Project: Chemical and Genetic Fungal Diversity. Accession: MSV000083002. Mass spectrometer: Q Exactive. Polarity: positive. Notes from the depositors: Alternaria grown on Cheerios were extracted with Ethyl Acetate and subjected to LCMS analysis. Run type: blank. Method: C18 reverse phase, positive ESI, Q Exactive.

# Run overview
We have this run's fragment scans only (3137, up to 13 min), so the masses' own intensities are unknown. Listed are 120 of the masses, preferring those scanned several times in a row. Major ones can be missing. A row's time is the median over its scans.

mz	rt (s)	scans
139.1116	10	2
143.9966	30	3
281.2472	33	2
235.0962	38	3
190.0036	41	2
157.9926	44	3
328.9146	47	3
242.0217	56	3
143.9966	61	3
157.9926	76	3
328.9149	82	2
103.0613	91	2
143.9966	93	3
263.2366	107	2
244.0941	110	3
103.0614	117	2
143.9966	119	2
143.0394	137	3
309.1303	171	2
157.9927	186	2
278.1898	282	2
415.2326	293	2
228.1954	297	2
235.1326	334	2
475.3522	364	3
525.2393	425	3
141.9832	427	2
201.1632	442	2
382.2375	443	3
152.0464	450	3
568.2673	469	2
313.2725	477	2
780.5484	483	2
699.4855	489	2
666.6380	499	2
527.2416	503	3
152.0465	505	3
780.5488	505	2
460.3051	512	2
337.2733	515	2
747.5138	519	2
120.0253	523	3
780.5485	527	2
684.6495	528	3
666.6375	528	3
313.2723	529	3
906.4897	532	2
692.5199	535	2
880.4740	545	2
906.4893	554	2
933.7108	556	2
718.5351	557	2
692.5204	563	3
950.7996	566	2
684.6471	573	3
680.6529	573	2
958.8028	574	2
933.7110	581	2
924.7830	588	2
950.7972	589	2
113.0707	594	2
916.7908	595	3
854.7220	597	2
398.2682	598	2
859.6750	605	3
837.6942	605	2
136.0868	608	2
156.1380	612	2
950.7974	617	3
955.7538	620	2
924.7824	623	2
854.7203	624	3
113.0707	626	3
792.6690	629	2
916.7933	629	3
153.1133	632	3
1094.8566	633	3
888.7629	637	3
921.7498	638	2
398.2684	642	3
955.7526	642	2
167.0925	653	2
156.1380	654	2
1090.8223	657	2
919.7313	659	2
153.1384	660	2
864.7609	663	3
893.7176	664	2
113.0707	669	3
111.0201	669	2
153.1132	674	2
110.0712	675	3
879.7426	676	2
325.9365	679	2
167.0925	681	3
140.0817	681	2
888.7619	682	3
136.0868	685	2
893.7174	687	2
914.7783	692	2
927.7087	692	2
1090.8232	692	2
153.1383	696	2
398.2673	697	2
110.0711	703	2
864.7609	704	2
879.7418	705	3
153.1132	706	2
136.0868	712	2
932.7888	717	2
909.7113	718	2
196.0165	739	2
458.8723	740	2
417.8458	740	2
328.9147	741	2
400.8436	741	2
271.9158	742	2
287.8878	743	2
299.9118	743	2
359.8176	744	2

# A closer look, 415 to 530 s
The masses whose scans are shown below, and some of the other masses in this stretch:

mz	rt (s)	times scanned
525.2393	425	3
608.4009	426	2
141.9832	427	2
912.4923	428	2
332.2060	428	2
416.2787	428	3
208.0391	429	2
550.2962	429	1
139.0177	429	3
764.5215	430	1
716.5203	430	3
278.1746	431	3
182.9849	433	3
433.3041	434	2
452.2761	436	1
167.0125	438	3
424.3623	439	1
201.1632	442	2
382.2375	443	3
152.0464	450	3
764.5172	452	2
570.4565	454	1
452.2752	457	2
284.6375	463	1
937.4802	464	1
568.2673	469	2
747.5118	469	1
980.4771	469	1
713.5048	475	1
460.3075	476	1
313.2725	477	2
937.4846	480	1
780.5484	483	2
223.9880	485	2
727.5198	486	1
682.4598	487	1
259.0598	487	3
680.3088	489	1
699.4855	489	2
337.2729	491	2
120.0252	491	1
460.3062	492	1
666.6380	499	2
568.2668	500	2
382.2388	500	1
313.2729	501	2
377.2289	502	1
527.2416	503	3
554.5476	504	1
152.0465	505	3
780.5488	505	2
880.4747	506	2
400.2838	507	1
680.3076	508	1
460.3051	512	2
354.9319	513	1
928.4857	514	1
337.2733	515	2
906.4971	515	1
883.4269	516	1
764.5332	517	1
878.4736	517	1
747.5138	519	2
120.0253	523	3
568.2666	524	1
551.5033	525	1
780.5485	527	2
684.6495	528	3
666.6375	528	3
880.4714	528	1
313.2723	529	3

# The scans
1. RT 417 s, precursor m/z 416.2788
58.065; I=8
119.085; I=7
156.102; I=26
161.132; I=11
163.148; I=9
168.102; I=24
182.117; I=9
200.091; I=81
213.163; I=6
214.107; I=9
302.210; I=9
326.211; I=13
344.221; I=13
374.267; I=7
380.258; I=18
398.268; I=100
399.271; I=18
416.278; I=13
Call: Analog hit: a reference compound | CCC(C)c1c(O)c(C(=O)C2C3C(C)CC(C)CC3C=CC2C2(C)OC2C)c(O)n1C | [M+H]+ | delta -14.0157 | -CH2. That gives C25H37NO4 ([M+H]+). Probably one CH2 fewer (demethylated form or lower homolog); the site is not known. The scaffold is a hypothesis.
Fragment ions:
  119.085: C9H11+
  156.102: C8H14NO2+
  161.132: C12H17+
  163.148: C12H19+
  168.102: C9H14NO2+
  182.117: C10H16NO2+
  200.091: C9H14NO4+
  213.163: C16H21+
  214.107: C10H16NO4+
  302.210: C19H28NO2+
  326.211: C21H28NO2+
  344.221: C21H30NO3+
  374.267: C23H36NO3+
  380.258: C25H34NO2+
  398.268: C25H36NO3+
  416.278: C25H38NO4+ precursor

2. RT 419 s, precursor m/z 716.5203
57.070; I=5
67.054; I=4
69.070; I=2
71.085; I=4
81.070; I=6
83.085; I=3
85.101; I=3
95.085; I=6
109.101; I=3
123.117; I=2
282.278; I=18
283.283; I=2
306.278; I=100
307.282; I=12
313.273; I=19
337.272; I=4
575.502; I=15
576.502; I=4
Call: [M+H]+ of PE 34:2, C39H74NO8P. Estimated probability 0.94.
Fragment ions:
  57.070: C4H9+
  71.085: C5H11+
  81.070: C6H9+
  95.085: C7H11+
  282.278: C18H36NO+
  306.278: C20H36NO+
  313.273: C19H37O3+
  575.502: C37H67O4+

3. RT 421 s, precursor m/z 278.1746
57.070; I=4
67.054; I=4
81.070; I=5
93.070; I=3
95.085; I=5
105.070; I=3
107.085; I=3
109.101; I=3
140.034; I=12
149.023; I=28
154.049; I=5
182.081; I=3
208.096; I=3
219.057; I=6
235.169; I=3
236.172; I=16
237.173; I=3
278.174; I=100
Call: C16H24NO3+; most likely C16H23NO3 as [M+H]+. No structure assigned. Estimated probability 0.95.
Candidates for C16H23NO3 [M+H]+, with the chance of each:
  Cordypyridone B, C=CC1(C)CC(C)CC(C)C1c1c(O)ccn(O)c1=O 0.11
  C=CCC1CC(C)CC(C)C1c1c(O)ccn(O)c1=O 0.04
  CC1CC(C)C2c3c(ccn(O)c3=O)OC(C)C2(C)C1 0.03
  other 0.82
Fragment ions:
  57.070: C4H9+
  67.054: C5H7+
  81.070: C6H9+
  93.070: C7H9+
  95.085: C7H11+
  105.070: C8H9+
  107.085: C8H11+
  109.101: C8H13+
  140.034: C6H6NO3+
  149.023: C8H5O3+
  154.049: C7H8NO3+
  182.081: C9H12NO3+
  208.096: C11H14NO3+
  235.169: C15H23O2+
  278.174: C16H24NO3+ precursor

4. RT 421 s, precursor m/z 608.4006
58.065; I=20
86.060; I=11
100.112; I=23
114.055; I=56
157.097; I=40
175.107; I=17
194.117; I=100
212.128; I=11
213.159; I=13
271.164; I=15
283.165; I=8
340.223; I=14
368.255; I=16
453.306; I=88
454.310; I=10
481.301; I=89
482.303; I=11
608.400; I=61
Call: C31H54N5O7+; most likely C31H53N5O7 as [M+H]+. No structure assigned. Estimated probability 1.00.
Candidates for C31H53N5O7 [M+H]+, with the chance of each:
  CCC(C)C1NC(=O)C2CCCN2C(=O)C(C(C)CC)OC(=O)CCNC(=O)C(C)N(C)C(=O)C(C(C)CC)N(C)C1=O 0.07
  CCC(C)C1N=C(O)C2CCCN2C(=O)C(CC(C)C)OC(=O)CCN=C(O)C(C)N(C)C(=O)C(C(C)CC)N(C)C1=O 0.06
  other 0.87
Fragment ions:
  58.065: C3H8N+
  86.060: C4H8NO+
  100.112: C6H14N+
  114.055: C5H8NO2+
  157.097: C7H13N2O2+
  175.107: C7H15N2O3+
  194.117: C11H16NO2+
  212.128: C11H18NO3+
  213.159: C11H21N2O2+
  271.164: C13H23N2O4+
  283.165: C14H23N2O4+
  340.223: C17H30N3O4+
  368.255: C19H34N3O4+
  453.306: C23H41N4O5+
  481.301: C24H41N4O6+
  608.400: C31H54N5O7+ precursor

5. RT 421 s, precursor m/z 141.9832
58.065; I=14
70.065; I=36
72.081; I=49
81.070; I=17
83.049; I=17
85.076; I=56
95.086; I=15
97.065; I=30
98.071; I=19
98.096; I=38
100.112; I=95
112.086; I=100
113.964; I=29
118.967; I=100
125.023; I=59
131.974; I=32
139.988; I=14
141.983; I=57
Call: No annotation.

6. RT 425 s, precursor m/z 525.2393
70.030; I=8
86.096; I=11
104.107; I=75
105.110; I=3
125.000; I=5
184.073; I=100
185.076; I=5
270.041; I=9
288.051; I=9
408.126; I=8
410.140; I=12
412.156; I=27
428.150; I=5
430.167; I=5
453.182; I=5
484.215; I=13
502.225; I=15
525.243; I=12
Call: Small ions: 104.107 C5H14NO+, 86.096 C5H12N+. Often a marker: 104.107 (choline); isomers are possible.

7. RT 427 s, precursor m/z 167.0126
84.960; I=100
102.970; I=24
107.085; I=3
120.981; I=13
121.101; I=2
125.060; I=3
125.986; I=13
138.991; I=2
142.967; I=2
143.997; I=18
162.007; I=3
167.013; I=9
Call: Likely inorganic or metal-containing ion. Estimated probability 0.80.

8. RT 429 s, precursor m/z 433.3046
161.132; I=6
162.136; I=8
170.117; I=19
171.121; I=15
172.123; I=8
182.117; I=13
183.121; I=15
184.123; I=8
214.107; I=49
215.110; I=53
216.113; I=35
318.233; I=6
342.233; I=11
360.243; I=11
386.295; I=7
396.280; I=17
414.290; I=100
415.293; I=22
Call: Small ions: 170.117 C9H16NO2+, 161.132 C12H17+.

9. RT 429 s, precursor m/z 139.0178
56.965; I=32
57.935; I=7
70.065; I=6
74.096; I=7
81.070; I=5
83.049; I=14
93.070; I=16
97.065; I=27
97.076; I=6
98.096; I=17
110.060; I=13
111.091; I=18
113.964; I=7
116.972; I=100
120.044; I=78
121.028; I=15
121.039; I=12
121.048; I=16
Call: No confident match or formula.

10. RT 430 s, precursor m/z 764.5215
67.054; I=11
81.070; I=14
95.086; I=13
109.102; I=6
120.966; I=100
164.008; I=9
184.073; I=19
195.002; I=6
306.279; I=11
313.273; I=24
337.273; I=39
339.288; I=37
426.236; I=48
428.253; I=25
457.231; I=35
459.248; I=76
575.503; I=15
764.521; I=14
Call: Best ion formula, uncertain: C41H76NNaO8P+. A better scan would help confirm this. Estimated probability 0.74.
Fragment ions:
  67.054: C5H7+
  81.070: C6H9+
  95.086: C7H11+
  109.102: C8H13+
  164.008: C2H8NNaO4P+
  195.002: C3H9NaO6P+
  306.279: C20H36NO+
  313.273: C19H37O3+
  337.273: C21H37O3+
  339.288: C21H39O3+
  426.236: C20H38NNaO5P+
  428.253: C20H40NNaO5P+
  457.231: C21H39NaO7P+
  459.248: C21H41NaO7P+
  575.503: C37H67O4+
  764.521: C41H76NNaO8P+ precursor

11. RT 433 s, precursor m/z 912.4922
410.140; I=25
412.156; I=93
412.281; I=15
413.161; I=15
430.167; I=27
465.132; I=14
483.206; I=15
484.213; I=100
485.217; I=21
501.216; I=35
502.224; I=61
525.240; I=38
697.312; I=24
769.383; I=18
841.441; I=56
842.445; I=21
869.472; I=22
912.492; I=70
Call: Not annotated.

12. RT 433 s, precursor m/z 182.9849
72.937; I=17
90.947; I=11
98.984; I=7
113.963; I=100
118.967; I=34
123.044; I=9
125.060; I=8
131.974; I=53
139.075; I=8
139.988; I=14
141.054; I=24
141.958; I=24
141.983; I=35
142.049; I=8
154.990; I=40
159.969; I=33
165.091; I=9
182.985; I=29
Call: Likely inorganic or metal-containing ion. Estimated probability 0.80.

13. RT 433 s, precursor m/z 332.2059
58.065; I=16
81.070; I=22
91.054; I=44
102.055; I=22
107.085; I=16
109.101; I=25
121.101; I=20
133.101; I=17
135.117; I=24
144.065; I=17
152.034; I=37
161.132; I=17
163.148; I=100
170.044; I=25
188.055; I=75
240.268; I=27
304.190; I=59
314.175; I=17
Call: Best ion formula, uncertain: C16H30NO6+. This spectrum alone may not be enough to confirm it. Estimated probability 0.64.
Fragment ions:
  58.065: C3H8N+
  81.070: C6H9+
  91.054: C7H7+
  102.055: C4H8NO2+
  107.085: C8H11+
  109.101: C8H13+
  121.101: C9H13+
  133.101: C10H13+
  135.117: C10H15+
  144.065: C6H10NO3+
  152.034: C7H6NO3+
  161.132: C12H17+
  163.148: C12H19+
  170.044: C7H8NO4+
  188.055: C7H10NO5+

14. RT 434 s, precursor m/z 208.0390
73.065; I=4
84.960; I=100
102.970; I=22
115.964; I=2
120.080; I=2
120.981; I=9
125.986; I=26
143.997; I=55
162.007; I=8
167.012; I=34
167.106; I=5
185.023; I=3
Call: Likely calcium adduct ion: CaC7H10N3O2+. A better scan would help confirm this. Estimated probability 0.79.

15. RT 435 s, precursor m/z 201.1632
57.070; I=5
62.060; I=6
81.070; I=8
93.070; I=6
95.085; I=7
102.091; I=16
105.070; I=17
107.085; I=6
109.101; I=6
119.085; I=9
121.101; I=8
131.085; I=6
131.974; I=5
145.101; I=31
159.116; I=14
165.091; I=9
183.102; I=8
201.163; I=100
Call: Composition C15H21+; not identified further. Estimated probability 1.00.
Fragment ions:
  57.070: C4H9+
  81.070: C6H9+
  93.070: C7H9+
  95.085: C7H11+
  105.070: C8H9+
  107.085: C8H11+
  109.101: C8H13+
  119.085: C9H11+
  121.101: C9H13+
  131.085: C10H11+
  145.101: C11H13+
  159.116: C12H15+
  201.163: C15H21+ precursor

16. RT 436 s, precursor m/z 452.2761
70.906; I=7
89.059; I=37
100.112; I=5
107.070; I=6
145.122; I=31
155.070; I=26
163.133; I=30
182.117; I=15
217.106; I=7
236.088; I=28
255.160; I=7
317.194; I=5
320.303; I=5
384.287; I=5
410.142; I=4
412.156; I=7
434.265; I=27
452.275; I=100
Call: [M+Na]+ of C26H39NO4; a weak lead is Antibiotic PF 1052, CCC(C)C1C(=O)C(=C(O)C2C3C(C)CC(C)CC3C=CC2C2(C)OC2C)C(=O)N1C or something close to it. Estimated probability 0.55.
Fragment ions:
  100.112: C6H14N+
  107.070: C4H11O3+
  145.122: C8H17O2+
  155.070: C8H11O3+
  163.133: C8H19O3+
  182.117: C10H16NO2+
  217.106: C11H16NNaO2+•
  255.160: C14H23O4+
  434.265: C26H37NNaO3+
  452.275: C26H39NNaO4+ precursor

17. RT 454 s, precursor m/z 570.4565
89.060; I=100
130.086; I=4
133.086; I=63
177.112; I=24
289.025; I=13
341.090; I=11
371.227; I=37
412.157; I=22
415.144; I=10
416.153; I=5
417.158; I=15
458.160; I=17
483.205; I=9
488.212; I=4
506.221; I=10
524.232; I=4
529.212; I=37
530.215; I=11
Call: Best ion formula, uncertain: C29H64NO9+. Estimated probability 0.58.
Fragment ions:
  89.060: C4H9O2+
  133.086: C6H13O3+
  177.112: C8H17O4+
  371.227: C16H35O9+

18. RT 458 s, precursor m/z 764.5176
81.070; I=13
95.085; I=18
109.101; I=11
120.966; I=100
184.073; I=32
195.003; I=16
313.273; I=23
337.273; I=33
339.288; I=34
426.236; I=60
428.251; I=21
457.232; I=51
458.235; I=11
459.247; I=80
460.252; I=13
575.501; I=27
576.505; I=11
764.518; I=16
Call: Best ion formula, uncertain: C41H76NNaO8P+. Estimated probability 0.78.
Fragment ions:
  81.070: C6H9+
  95.085: C7H11+
  109.101: C8H13+
  195.003: C3H9NaO6P+
  313.273: C19H37O3+
  337.273: C21H37O3+
  339.288: C21H39O3+
  426.236: C20H38NNaO5P+
  428.251: C20H40NNaO5P+
  457.232: C21H39NaO7P+
  459.247: C21H41NaO7P+
  764.518: C41H76NNaO8P+ precursor

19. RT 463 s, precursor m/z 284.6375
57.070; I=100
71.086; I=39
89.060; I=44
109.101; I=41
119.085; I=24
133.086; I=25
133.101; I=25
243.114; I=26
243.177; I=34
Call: Small ions: 71.086 C5H11+, 57.070 C4H9+.

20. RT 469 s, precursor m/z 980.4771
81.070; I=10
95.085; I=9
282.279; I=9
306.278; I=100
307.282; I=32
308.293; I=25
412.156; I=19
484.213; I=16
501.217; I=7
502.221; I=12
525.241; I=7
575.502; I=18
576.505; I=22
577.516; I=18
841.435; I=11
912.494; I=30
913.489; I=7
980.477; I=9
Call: Small ions: 95.085 C7H11+, 81.070 C6H9+.

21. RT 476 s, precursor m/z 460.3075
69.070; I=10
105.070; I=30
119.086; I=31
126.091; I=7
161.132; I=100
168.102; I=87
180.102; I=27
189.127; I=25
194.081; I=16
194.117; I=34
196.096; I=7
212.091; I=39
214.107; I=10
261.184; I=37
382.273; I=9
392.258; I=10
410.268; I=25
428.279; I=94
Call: C27H42NO5+; most likely C27H41NO5 as [M+H]+. No structure assigned. Estimated probability 0.88.
Fragment ions:
  69.070: C5H9+
  105.070: C8H9+
  119.086: C9H11+
  126.091: C7H12NO+
  161.132: C12H17+
  168.102: C9H14NO2+
  180.102: C10H14NO2+
  189.127: C13H17O+
  194.081: C10H12NO3+
  194.117: C11H16NO2+
  196.096: C10H14NO3+
  212.091: C10H14NO4+
  214.107: C10H16NO4+
  261.184: C17H25O2+
  382.273: C25H36NO2+
  392.258: C26H34NO2+
  410.268: C26H36NO3+
  428.279: C26H38NO4+

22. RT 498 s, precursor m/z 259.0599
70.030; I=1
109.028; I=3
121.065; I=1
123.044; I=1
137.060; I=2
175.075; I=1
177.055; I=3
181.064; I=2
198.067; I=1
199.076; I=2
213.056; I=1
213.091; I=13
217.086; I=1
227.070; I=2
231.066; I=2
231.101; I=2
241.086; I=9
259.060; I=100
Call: Best ion formula, uncertain: C14H11O5+.

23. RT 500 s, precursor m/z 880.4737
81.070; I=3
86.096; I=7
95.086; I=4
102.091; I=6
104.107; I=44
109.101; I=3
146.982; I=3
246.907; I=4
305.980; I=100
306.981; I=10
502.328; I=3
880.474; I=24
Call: Small ions: 104.107 C5H14NO+, 102.091 C5H12NO+, 86.096 C5H12N+. Often a marker: 104.107 (choline); isomers are possible.

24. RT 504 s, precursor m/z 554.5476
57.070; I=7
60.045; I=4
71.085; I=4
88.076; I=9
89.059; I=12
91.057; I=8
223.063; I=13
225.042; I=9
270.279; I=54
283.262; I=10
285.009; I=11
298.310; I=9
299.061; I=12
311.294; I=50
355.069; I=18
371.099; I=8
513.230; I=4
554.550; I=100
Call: Small ions: 89.059 C4H9O2+, 88.076 C4H10NO+, 71.085 C5H11+, 60.045 C2H6NO+, 57.070 C4H9+. Often a marker: 89.059 (polyethylene glycol unit); isomers are possible.

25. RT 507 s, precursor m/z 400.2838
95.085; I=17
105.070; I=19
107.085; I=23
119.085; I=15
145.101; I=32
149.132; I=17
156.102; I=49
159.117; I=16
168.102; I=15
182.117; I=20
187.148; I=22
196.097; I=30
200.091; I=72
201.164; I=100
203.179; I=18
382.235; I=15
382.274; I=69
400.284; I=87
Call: C25H38NO3+; most likely C25H37NO3 as [M+H]+. No structure assigned. Estimated probability 0.90.
Fragment ions:
  95.085: C7H11+
  105.070: C8H9+
  107.085: C8H11+
  119.085: C9H11+
  145.101: C11H13+
  149.132: C11H17+
  156.102: C8H14NO2+
  159.117: C12H15+
  168.102: C9H14NO2+
  182.117: C10H16NO2+
  187.148: C14H19+
  196.097: C10H14NO3+
  201.164: C15H21+
  203.179: C15H23+
  382.274: C25H36NO2+
  400.284: C25H38NO3+ precursor

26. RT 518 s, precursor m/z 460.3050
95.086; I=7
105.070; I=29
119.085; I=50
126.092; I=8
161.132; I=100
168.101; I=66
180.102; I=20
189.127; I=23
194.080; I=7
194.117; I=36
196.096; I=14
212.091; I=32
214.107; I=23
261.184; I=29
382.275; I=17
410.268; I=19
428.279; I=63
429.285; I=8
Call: Composition C27H42NO5+; not identified further. Estimated probability 0.96.
Fragment ions:
  95.086: C7H11+
  105.070: C8H9+
  119.085: C9H11+
  126.092: C7H12NO+
  161.132: C12H17+
  168.101: C9H14NO2+
  180.102: C10H14NO2+
  189.127: C13H17O+
  194.080: C10H12NO3+
  194.117: C11H16NO2+
  196.096: C10H14NO3+
  212.091: C10H14NO4+
  214.107: C10H16NO4+
  261.184: C17H25O2+
  382.275: C25H36NO2+
  410.268: C26H36NO3+
  428.279: C26H38NO4+

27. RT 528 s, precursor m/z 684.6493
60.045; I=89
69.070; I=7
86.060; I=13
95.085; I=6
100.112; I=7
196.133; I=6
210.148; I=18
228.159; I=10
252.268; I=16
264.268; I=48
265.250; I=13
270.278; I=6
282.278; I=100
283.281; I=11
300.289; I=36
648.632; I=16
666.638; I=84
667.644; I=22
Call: Composition C42H86NO5+; not identified further. Estimated probability 1.00. Class: Sphingolipids.
Fragment ions:
  60.045: C2H6NO+
  69.070: C5H9+
  86.060: C4H8NO+
  95.085: C7H11+
  100.112: C6H14N+
  196.133: C11H18NO2+
  210.148: C12H20NO2+
  228.159: C12H22NO3+
  252.268: C17H34N+
  264.268: C18H34N+
  270.278: C17H36NO+
  282.278: C18H36NO+
  300.289: C18H38NO2+
  666.638: C42H84NO4+

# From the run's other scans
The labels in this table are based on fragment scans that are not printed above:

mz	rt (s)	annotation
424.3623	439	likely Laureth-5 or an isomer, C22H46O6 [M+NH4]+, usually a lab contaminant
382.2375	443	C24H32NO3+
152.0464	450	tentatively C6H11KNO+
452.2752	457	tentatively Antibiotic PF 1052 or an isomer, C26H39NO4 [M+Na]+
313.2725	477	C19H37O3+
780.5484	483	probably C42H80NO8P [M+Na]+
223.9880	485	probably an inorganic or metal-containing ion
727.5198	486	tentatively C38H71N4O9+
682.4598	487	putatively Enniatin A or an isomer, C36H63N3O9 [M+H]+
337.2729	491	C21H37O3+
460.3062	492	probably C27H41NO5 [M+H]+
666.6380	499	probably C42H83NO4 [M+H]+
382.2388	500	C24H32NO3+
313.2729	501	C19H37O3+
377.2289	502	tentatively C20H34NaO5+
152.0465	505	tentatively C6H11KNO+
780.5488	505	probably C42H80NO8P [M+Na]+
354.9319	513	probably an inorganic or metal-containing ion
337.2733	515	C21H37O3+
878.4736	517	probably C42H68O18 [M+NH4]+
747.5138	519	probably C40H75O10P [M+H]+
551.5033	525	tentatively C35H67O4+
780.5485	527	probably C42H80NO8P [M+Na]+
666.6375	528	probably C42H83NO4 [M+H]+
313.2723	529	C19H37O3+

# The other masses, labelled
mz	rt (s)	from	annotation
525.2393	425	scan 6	unlabelled
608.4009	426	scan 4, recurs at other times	probably C31H53N5O7 [M+H]+ (perhaps background, or a peak's tail)
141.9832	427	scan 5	unlabelled
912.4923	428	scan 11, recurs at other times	unlabelled (perhaps background, or a peak's tail)
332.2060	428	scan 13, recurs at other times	tentatively C16H30NO6+ (perhaps background, or a peak's tail)
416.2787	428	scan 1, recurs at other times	probably C25H37NO4 [M+H]+ (perhaps background, or a peak's tail)
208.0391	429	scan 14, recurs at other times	probably a calcium adduct ion (perhaps background, or a peak's tail)
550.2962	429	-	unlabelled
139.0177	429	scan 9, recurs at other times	unlabelled (perhaps background, or a peak's tail)
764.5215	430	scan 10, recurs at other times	tentatively C41H76NNaO8P+ (perhaps background, or a peak's tail)
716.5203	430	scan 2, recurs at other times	PE 34:2, C39H74NO8P [M+H]+ (perhaps background, or a peak's tail)
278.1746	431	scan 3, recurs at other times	probably C16H23NO3 [M+H]+ (perhaps background, or a peak's tail)
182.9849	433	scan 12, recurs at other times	probably an inorganic or metal-containing ion (perhaps background, or a peak's tail)
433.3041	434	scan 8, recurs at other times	unlabelled (perhaps background, or a peak's tail)
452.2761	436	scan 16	tentatively Antibiotic PF 1052 or an isomer, C26H39NO4 [M+Na]+
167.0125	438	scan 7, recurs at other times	probably an inorganic or metal-containing ion (perhaps background, or a peak's tail)
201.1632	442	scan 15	C15H21+
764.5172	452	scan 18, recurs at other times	tentatively C41H76NNaO8P+ (perhaps background, or a peak's tail)
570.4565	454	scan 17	tentatively C29H64NO9+
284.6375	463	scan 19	unlabelled
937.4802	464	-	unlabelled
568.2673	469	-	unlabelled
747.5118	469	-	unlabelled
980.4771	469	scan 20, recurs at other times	unlabelled (perhaps background, or a peak's tail)
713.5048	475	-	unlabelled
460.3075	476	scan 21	probably C27H41NO5 [M+H]+
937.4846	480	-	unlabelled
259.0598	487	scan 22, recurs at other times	tentatively C14H11O5+ (perhaps background, or a peak's tail)
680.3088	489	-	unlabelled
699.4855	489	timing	probably [M+NH4]+ of the molecule that gives 682.4598 (putatively Enniatin A or an isomer)
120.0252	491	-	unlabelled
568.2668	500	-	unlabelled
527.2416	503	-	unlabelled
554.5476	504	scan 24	unlabelled
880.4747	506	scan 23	unlabelled
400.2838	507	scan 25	probably C25H37NO3 [M+H]+
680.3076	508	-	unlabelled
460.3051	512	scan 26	C27H42NO5+
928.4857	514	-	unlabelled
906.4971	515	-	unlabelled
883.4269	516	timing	probably [M+Na]+ of the molecule that gives 878.4736 (C42H68O18)
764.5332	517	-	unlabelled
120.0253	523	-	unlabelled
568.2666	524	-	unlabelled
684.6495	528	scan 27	C42H86NO5+
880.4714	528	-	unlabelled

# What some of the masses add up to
- At 487 s, 2 masses probably come from one molecule, putatively Enniatin A or an isomer (C36H63N3O9): 682.4598 [M+H]+ and 699.4855 [M+NH4]+.
- At 517 s, 2 masses probably come from one molecule, C42H68O18: 878.4736 [M+NH4]+ and 883.4269 [M+Na]+.